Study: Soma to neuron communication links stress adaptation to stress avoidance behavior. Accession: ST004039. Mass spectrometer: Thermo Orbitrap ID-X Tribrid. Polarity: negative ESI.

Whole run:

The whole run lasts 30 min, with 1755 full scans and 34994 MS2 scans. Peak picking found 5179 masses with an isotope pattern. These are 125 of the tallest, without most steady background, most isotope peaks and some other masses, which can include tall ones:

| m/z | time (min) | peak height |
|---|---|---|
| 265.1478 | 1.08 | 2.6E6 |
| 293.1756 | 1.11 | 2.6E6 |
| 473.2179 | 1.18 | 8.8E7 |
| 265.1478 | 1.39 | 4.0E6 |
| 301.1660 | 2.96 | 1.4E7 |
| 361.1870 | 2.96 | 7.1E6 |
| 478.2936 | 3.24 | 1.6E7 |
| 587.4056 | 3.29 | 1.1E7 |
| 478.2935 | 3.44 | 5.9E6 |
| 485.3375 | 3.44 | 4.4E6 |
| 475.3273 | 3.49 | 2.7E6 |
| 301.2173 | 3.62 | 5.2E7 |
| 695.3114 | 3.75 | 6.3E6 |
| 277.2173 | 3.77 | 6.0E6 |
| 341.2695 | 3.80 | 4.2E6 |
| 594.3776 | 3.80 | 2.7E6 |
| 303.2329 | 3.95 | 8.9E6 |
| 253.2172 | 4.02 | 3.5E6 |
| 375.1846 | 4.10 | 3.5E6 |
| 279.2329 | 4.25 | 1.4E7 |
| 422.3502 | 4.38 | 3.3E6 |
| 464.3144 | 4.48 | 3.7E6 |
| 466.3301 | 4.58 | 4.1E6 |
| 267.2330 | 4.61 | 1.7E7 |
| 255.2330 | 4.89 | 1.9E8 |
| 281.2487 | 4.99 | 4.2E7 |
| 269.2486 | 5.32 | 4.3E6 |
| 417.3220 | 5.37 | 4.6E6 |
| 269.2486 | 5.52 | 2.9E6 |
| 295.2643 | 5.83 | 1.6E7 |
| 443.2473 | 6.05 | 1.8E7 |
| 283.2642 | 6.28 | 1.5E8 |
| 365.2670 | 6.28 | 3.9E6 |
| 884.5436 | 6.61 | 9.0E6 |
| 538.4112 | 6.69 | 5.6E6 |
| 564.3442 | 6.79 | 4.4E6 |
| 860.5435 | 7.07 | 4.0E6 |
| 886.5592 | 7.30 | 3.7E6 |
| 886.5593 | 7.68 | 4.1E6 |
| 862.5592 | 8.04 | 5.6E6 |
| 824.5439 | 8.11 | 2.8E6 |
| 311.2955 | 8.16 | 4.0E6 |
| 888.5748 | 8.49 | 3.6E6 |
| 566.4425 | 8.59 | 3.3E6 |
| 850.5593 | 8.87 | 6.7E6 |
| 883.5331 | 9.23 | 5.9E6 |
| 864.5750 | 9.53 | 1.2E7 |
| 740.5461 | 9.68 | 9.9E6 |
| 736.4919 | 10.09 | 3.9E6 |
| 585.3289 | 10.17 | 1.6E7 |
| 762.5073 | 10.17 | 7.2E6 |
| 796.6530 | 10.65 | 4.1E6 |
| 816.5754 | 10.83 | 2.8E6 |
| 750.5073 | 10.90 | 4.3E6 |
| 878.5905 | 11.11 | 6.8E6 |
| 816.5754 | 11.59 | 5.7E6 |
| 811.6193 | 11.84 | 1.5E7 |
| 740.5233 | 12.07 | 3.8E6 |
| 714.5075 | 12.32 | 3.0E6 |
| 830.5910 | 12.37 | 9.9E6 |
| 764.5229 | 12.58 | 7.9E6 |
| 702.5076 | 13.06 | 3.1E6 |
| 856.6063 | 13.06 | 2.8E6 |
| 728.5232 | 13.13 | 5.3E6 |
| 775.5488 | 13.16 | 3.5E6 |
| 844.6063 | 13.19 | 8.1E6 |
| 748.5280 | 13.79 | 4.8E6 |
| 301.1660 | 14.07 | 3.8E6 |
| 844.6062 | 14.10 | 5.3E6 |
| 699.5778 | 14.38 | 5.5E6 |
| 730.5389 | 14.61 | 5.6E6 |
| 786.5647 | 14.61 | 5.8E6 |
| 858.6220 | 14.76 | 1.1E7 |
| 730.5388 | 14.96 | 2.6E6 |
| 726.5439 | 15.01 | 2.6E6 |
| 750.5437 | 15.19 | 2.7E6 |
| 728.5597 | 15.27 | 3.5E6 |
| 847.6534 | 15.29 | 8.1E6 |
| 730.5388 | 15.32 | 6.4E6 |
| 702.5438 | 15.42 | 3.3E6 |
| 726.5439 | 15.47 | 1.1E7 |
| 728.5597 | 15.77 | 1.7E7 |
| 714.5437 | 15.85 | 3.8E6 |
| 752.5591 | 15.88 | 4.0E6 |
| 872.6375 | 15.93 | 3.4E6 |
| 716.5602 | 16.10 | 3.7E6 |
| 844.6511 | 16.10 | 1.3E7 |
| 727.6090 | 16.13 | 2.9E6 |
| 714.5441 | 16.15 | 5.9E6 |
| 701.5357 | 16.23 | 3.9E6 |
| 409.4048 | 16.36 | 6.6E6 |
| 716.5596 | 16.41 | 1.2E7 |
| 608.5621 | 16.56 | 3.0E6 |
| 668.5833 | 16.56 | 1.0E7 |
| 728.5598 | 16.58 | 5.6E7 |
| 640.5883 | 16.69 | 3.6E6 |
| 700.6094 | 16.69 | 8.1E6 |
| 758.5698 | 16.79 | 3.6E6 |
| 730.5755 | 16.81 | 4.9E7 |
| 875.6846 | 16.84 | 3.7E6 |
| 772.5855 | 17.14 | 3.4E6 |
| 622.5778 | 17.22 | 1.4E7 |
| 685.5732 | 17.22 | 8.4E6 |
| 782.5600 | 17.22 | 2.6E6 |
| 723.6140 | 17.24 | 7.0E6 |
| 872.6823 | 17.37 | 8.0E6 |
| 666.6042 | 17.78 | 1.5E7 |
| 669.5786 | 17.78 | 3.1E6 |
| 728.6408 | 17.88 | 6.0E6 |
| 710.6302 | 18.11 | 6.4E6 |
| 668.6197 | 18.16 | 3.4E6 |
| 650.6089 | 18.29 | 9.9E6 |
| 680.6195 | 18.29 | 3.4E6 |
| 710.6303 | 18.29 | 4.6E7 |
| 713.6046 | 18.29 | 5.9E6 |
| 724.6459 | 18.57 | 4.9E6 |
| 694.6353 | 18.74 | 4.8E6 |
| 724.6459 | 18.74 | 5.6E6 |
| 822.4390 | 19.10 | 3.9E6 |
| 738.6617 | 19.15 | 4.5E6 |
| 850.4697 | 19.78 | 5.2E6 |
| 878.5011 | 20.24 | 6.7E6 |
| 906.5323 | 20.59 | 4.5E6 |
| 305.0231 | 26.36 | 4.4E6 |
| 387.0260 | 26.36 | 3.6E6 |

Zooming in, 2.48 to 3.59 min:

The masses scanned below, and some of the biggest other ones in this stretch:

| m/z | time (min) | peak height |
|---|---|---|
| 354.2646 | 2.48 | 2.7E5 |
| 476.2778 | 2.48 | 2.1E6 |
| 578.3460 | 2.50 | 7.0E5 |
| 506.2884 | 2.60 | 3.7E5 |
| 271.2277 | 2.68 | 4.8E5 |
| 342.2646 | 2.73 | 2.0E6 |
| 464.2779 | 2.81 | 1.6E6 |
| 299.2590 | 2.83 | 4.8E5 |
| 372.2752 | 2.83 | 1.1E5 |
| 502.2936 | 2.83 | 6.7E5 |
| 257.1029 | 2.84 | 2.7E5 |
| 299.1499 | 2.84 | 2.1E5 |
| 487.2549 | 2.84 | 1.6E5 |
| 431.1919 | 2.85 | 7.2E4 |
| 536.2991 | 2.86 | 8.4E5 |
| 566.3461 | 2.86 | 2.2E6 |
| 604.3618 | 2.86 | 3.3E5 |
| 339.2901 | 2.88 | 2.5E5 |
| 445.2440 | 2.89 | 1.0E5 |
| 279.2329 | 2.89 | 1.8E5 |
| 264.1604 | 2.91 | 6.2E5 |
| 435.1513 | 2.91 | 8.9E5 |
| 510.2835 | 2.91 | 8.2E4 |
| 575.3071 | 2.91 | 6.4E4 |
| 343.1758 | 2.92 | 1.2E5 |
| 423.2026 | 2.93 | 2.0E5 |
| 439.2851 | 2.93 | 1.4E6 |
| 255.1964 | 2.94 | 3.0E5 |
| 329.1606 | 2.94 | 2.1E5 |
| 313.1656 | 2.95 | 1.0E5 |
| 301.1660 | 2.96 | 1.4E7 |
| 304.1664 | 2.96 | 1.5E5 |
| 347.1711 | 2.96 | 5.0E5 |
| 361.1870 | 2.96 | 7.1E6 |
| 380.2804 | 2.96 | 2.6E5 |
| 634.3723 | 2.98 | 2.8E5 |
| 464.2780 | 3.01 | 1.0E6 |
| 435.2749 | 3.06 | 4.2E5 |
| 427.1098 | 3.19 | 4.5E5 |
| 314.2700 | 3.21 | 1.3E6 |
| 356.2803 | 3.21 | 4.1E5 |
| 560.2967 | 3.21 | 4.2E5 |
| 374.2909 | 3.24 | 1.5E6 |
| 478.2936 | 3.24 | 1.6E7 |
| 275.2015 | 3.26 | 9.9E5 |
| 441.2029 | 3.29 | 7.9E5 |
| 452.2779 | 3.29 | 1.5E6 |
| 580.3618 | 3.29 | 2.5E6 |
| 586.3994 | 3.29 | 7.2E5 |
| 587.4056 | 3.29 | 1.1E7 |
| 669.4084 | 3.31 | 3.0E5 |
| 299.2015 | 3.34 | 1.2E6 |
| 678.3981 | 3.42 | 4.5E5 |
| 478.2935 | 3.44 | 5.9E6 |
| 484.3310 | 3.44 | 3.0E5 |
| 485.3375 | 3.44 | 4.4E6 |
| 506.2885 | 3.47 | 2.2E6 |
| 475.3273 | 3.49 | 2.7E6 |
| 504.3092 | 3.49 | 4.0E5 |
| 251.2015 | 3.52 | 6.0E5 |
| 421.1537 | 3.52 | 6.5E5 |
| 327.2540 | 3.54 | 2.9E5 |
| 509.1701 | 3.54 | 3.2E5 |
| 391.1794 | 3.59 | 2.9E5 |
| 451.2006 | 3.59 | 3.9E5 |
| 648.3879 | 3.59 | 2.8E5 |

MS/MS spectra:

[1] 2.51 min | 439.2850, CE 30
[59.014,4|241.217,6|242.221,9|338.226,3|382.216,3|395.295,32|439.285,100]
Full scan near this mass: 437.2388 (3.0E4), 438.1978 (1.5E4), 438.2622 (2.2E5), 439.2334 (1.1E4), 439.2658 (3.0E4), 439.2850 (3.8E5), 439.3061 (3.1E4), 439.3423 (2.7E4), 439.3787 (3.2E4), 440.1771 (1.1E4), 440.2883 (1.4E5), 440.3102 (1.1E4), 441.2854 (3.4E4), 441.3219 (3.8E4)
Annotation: C28H39O4-; most likely C28H40O4 as [M-H]-. No structure assigned.
Assigned peaks:
- 59.014 C2H3O2-
- 241.217 C15H29O2-
- 338.226 C23H30O2-•
- 382.216 C24H30O4-•
- 395.295 C27H39O2- loss of CO2
- 439.285 precursor

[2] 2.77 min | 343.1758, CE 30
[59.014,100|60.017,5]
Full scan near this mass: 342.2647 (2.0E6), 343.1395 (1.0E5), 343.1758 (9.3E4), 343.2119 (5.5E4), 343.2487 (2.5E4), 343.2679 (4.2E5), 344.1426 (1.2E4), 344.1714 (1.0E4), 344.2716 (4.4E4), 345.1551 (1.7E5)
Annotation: Composition C17H27O7-; not identified further.
Assigned peaks:
- 59.014 C2H3O2-

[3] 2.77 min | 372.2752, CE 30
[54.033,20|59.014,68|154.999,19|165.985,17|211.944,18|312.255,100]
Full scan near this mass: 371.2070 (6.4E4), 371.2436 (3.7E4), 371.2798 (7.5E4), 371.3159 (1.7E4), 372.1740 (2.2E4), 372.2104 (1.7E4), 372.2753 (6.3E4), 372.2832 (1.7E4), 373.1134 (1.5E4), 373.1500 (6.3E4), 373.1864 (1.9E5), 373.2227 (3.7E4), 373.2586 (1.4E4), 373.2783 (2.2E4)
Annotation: Composition C20H38NO5-; not identified further.
Assigned peaks:
- 59.014 C2H3O2-
- 312.255 C18H34NO3- loss of C2H4O2

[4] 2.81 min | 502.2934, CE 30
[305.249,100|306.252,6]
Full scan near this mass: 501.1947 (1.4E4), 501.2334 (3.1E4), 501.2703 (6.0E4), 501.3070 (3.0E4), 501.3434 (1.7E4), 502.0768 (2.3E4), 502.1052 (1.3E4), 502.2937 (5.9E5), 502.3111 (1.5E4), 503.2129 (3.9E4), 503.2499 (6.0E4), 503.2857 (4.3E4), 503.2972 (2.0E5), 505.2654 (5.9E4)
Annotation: Level 3: LPE 20:3 | C25H46NO7P | [M-H]-.
Assigned peaks:
- 305.249 C20H33O2-

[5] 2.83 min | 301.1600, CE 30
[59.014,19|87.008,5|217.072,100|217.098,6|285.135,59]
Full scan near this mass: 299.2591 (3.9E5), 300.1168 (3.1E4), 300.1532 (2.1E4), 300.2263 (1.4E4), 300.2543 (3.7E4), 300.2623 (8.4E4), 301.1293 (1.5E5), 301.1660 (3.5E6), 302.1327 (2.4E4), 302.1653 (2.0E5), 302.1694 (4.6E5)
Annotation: No confident match or formula.

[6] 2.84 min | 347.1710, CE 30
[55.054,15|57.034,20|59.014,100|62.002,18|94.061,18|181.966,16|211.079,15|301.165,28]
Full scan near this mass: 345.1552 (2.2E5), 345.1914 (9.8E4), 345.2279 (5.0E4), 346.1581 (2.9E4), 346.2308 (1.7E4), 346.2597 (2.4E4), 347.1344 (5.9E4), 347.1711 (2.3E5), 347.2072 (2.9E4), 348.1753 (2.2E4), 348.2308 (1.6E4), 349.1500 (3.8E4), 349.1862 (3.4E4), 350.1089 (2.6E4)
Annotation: Composition C16H27O8-; not identified further.
Assigned peaks:
- 57.034 C3H5O-
- 59.014 C2H3O2-

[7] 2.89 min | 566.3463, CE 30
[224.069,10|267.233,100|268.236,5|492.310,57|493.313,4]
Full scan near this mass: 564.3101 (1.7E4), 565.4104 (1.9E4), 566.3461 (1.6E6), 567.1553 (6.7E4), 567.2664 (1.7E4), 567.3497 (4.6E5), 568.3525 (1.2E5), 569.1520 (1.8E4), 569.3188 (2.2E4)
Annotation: Composition C27H53NO9P-; not identified further.
Assigned peaks:
- 224.069 C7H15NO5P-
- 267.233 C17H31O2-
- 492.310 C24H47NO7P- loss of C3H6O2

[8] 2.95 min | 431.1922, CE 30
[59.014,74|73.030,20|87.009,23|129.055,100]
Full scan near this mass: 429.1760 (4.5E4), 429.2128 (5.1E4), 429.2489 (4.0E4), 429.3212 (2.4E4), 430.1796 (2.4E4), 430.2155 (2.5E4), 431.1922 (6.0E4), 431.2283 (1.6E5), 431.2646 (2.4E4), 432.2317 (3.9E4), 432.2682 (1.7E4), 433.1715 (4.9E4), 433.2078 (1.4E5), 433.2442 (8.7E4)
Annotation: Composition C20H31O10-; not identified further.
Assigned peaks:
- 59.014 C2H3O2-
- 73.030 C3H5O2-
- 87.009 C3H3O3-
- 129.055 C6H9O3-

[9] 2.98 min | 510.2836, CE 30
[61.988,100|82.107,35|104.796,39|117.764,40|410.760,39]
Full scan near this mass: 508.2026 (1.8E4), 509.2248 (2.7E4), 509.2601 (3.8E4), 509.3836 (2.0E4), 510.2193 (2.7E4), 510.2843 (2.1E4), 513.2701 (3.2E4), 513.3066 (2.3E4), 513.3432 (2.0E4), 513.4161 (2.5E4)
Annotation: Composition C23H45NO9P-; not identified further. Another ion of the same compound would help confirm this. Some main peaks are unassigned, so the spectrum may be mixed. The spectrum may be mixed.

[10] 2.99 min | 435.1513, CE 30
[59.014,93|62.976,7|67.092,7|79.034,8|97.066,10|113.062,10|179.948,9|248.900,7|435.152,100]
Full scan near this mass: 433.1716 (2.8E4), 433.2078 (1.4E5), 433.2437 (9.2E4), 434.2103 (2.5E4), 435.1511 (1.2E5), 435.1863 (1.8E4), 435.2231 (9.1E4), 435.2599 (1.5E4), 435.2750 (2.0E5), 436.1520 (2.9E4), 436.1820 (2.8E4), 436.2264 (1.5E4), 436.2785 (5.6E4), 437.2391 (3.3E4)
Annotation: Candidate ion formulas, none certain: C29H24O2P-, score 0.69; C18H27O12-, score 0.18; C19H23N4O8-, score 0.11. The spectrum may be mixed.

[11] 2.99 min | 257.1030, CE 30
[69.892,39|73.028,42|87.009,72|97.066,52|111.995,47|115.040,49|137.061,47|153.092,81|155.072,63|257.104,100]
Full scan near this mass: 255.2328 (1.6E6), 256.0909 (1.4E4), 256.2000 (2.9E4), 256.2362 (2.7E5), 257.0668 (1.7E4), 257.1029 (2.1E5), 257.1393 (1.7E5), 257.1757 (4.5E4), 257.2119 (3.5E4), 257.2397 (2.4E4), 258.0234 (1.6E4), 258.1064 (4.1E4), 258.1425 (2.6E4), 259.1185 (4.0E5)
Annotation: Best ion formula, uncertain: C12H17O6-. The spectrum may be mixed.
Assigned peaks:
- 87.009 C3H3O3-
- 97.066 C6H9O-
- 115.040 C5H7O3-
- 137.061 C8H9O2-
- 153.092 C9H13O2-
- 155.072 C8H11O3-
- 257.104 precursor

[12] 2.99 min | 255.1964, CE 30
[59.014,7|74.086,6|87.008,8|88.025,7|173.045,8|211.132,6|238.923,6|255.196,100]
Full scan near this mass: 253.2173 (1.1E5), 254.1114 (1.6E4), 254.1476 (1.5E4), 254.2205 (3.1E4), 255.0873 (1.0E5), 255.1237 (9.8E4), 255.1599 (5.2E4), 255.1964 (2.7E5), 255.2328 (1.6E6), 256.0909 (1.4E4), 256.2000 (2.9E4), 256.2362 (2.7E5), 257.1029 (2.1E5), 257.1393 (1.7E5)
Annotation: Best ion formula, uncertain: C15H27O3-. The spectrum may be mixed.

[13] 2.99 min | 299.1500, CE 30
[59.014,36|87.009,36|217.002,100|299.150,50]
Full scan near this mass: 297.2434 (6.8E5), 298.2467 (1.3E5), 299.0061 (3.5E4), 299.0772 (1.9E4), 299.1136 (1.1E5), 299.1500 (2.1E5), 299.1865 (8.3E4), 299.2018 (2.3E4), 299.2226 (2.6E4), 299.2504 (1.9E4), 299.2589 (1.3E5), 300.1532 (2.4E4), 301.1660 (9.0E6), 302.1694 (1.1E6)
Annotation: Best ion formula, uncertain: C15H23O6-. Another ion of the same compound would help confirm this. The spectrum may be mixed.

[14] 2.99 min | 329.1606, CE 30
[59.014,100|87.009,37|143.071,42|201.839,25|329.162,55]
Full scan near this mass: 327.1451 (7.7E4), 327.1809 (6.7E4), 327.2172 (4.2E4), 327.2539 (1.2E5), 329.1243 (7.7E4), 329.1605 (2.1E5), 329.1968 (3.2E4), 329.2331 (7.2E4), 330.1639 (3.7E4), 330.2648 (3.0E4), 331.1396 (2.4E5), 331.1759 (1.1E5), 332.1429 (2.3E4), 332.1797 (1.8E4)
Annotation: Best ion formula, uncertain: C16H25O7-. This scan alone may not settle the call.
Assigned peaks:
- 59.014 C2H3O2-
- 87.009 C3H3O3-
- 143.071 C7H11O3-
- 329.162 precursor

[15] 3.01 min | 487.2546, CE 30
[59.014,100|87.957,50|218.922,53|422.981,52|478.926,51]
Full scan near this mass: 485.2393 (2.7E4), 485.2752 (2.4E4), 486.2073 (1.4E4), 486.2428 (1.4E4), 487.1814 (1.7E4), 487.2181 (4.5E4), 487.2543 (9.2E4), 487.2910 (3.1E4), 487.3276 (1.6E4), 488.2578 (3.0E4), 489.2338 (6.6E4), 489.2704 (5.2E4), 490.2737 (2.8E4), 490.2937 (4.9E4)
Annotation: Best ion formula, uncertain: C24H39O10-. Another ion of the same compound would help confirm this. Some main peaks are unassigned, so the spectrum may be mixed. The spectrum may be mixed.

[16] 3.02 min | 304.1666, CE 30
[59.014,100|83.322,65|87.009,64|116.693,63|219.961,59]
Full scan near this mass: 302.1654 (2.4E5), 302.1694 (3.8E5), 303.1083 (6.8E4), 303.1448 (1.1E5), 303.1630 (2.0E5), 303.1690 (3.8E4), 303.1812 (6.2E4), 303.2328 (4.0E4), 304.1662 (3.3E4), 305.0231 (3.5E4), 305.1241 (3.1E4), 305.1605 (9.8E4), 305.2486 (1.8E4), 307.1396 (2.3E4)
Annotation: Best ion formula, uncertain: C16H22N3O3-. Another ion of the same compound would help confirm this. Some main peaks are unassigned, so the spectrum may be mixed.

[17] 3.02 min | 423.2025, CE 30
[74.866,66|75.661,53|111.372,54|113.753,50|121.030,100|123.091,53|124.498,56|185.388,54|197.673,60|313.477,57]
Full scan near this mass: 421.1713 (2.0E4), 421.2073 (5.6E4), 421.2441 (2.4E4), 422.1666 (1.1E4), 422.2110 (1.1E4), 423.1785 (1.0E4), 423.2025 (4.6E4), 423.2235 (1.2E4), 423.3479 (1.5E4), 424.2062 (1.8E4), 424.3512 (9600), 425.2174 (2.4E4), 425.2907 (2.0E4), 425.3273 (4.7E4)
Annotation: Best ion formula, uncertain: C22H31O8-. This scan alone may not settle the call. Some main peaks are unassigned, so the spectrum may be mixed.

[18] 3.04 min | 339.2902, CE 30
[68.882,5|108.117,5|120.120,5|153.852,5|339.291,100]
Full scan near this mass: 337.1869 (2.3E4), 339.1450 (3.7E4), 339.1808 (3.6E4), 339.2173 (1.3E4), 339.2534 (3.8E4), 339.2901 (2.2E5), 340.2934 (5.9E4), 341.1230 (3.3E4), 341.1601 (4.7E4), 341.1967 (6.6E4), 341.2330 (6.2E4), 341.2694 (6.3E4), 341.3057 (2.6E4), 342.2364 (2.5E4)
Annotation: Best ion formula, uncertain: C21H39O3-.

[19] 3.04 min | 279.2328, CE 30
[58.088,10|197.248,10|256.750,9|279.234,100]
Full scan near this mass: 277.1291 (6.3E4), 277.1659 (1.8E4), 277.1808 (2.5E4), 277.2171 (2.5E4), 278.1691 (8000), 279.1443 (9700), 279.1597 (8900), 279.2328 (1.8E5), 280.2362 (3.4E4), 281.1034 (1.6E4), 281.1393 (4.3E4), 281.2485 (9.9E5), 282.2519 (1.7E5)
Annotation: Best ion formula, uncertain: C18H31O2-. Another ion of the same compound would help confirm this.

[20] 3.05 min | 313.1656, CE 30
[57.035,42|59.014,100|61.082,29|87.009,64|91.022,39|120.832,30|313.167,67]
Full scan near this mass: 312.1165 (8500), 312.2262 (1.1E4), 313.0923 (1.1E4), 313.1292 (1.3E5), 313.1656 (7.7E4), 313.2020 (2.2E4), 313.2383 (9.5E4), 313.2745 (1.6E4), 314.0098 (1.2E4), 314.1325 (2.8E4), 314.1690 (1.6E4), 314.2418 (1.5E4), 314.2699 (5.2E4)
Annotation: Composition C16H25O6-; not identified further. This scan alone may not settle the call. The spectrum may be mixed.
Assigned peaks:
- 57.035 C3H5O-
- 59.014 C2H3O2-
- 87.009 C3H3O3-
- 313.167 precursor

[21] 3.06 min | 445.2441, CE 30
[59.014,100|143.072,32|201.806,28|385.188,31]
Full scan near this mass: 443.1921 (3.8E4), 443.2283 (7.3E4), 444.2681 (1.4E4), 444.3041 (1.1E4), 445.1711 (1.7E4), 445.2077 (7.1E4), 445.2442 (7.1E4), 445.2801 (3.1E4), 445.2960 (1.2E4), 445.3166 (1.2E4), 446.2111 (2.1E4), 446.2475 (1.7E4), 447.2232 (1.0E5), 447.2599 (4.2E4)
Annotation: Best ion formula, uncertain: C22H37O9-. The spectrum may be mixed.
Assigned peaks:
- 59.014 C2H3O2-
- 143.072 C7H11O3-
- 385.188 C19H29O8- loss of C3H8O

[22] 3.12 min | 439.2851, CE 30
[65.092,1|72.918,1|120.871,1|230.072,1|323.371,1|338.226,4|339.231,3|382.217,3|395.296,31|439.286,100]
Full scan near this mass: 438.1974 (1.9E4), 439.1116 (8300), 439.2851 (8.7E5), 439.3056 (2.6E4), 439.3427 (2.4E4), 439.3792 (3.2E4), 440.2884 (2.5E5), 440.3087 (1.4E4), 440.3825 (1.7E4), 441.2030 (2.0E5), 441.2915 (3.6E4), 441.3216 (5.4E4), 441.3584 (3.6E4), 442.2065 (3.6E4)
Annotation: C28H39O4-; most likely C28H40O4 as [M-H]-. No structure assigned.
Assigned peaks:
- 395.296 C27H39O2- loss of CO2
- 439.286 precursor

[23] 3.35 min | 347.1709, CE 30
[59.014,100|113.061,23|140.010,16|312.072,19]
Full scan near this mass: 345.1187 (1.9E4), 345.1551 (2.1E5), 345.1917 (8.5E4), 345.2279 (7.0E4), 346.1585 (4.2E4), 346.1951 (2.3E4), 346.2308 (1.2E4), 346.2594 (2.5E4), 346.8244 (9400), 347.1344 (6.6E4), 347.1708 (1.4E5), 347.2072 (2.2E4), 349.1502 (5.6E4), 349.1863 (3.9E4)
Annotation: Composition C16H27O8-; not identified further.
Assigned peaks:
- 59.014 C2H3O2-
- 113.061 C6H9O2-

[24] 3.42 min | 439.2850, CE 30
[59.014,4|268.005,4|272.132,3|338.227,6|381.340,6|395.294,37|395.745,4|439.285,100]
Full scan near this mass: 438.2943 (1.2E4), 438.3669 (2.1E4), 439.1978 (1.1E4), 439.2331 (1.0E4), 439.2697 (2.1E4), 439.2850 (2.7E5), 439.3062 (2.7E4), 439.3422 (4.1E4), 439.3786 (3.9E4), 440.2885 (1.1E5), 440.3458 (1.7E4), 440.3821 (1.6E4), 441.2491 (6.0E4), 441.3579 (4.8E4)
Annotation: C28H39O4-; most likely C28H40O4 as [M-H]-. No structure assigned.

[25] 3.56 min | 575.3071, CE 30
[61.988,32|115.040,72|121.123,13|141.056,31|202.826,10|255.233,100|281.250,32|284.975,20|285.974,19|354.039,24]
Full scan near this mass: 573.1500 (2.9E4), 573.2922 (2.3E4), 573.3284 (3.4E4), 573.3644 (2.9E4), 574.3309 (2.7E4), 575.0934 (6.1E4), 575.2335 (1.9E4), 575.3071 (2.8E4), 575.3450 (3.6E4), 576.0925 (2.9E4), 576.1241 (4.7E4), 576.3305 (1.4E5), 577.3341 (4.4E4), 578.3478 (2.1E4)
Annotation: Best ion formula, uncertain: C28H47O12-. The spectrum may be mixed.
Assigned peaks:
- 115.040 C5H7O3-
- 141.056 C7H9O3-
- 255.233 C16H31O2-
- 281.250 C18H33O2-

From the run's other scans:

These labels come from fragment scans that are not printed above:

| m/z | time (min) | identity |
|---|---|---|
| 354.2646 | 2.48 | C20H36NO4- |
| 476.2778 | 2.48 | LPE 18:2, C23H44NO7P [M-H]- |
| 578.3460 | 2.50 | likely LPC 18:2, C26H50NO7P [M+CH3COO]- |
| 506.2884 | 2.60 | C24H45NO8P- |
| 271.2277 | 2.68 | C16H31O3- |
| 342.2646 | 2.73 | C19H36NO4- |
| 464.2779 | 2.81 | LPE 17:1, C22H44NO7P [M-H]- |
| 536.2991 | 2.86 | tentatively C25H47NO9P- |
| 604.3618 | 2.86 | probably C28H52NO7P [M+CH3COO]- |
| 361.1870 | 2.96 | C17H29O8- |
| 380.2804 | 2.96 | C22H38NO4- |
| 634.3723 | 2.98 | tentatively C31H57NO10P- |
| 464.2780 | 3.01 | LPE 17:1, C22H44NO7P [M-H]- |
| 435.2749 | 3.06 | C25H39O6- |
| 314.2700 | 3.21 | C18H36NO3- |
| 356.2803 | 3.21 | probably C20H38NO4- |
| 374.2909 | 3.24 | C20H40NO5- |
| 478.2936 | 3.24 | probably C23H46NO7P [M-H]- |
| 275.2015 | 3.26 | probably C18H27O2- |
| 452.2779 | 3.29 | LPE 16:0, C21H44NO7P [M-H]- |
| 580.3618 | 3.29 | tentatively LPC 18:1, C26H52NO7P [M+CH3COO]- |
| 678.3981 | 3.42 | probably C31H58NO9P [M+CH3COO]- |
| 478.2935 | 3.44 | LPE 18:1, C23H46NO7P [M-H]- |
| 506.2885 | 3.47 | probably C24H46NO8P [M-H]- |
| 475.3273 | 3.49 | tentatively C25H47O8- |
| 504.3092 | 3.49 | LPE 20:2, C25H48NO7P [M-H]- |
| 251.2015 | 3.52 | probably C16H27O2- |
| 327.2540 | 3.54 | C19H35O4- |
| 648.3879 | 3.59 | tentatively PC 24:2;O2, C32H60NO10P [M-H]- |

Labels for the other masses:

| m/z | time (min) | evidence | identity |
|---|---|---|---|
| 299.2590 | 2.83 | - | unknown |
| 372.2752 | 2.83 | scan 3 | C20H38NO5- |
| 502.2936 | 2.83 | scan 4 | LPE 20:3, C25H46NO7P [M-H]- |
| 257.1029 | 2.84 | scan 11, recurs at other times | tentatively C12H17O6- (the spectrum may be mixed) (perhaps background, or a peak's tail) |
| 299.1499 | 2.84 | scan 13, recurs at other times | tentatively C15H23O6- (the spectrum may be mixed) (perhaps background, or a peak's tail) |
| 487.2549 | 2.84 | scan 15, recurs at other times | tentatively C24H39O10- (the spectrum may be mixed) (perhaps background, or a peak's tail) |
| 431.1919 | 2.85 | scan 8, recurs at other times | C20H31O10- (perhaps background, or a peak's tail) |
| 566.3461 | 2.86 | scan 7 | C27H53NO9P- |
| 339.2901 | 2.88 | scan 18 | tentatively C21H39O3- |
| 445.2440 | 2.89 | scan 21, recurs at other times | tentatively C22H37O9- (the spectrum may be mixed) (perhaps background, or a peak's tail) |
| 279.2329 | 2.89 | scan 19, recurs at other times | tentatively C18H31O2- (perhaps background, or a peak's tail) |
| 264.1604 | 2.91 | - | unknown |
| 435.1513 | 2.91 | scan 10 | unknown |
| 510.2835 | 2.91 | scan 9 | probably C23H45NO9P- (the spectrum may be mixed) |
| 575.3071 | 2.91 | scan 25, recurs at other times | tentatively C28H47O12- (the spectrum may be mixed) (perhaps background, or a peak's tail) |
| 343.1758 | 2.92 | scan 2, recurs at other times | C17H27O7- (perhaps background, or a peak's tail) |
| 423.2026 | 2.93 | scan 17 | tentatively C22H31O8- (the spectrum may be mixed) |
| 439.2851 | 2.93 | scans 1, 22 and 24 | probably C28H40O4 [M-H]- |
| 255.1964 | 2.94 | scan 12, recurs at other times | tentatively C15H27O3- (the spectrum may be mixed) (perhaps background, or a peak's tail) |
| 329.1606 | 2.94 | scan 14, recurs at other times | tentatively C16H25O7- (perhaps background, or a peak's tail) |
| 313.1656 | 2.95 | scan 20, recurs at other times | probably C16H25O6- (the spectrum may be mixed) (perhaps background, or a peak's tail) |
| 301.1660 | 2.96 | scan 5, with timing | probably [M-H]- of the molecule that gives 361.1870 (C15H26O6) |
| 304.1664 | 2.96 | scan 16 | tentatively C16H22N3O3- (the spectrum may be mixed) |
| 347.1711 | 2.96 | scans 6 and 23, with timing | probably [M+HCOO]- of the molecule that gives 361.1870 (C15H26O6) |
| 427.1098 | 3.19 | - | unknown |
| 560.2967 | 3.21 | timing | probably [M-H+CH3COONa]- of the molecule that gives 478.2936 (C23H46NO7P) |
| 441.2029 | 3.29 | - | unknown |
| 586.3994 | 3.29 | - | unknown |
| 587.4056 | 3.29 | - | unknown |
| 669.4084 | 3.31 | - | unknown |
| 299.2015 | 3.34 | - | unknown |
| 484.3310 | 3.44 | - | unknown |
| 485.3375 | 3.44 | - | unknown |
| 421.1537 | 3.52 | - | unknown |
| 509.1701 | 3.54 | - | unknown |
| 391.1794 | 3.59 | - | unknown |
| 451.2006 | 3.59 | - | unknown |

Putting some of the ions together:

- At 2.96 min, 3 masses probably come from one molecule, C15H26O6: 361.1870 [M+CH3COO]-, 301.1660 [M-H]- and 347.1711 [M+HCOO]-.
- At 3.24 min, 2 masses probably come from one molecule, C23H46NO7P: 478.2936 [M-H]- and 560.2967 [M-H+CH3COONa]-.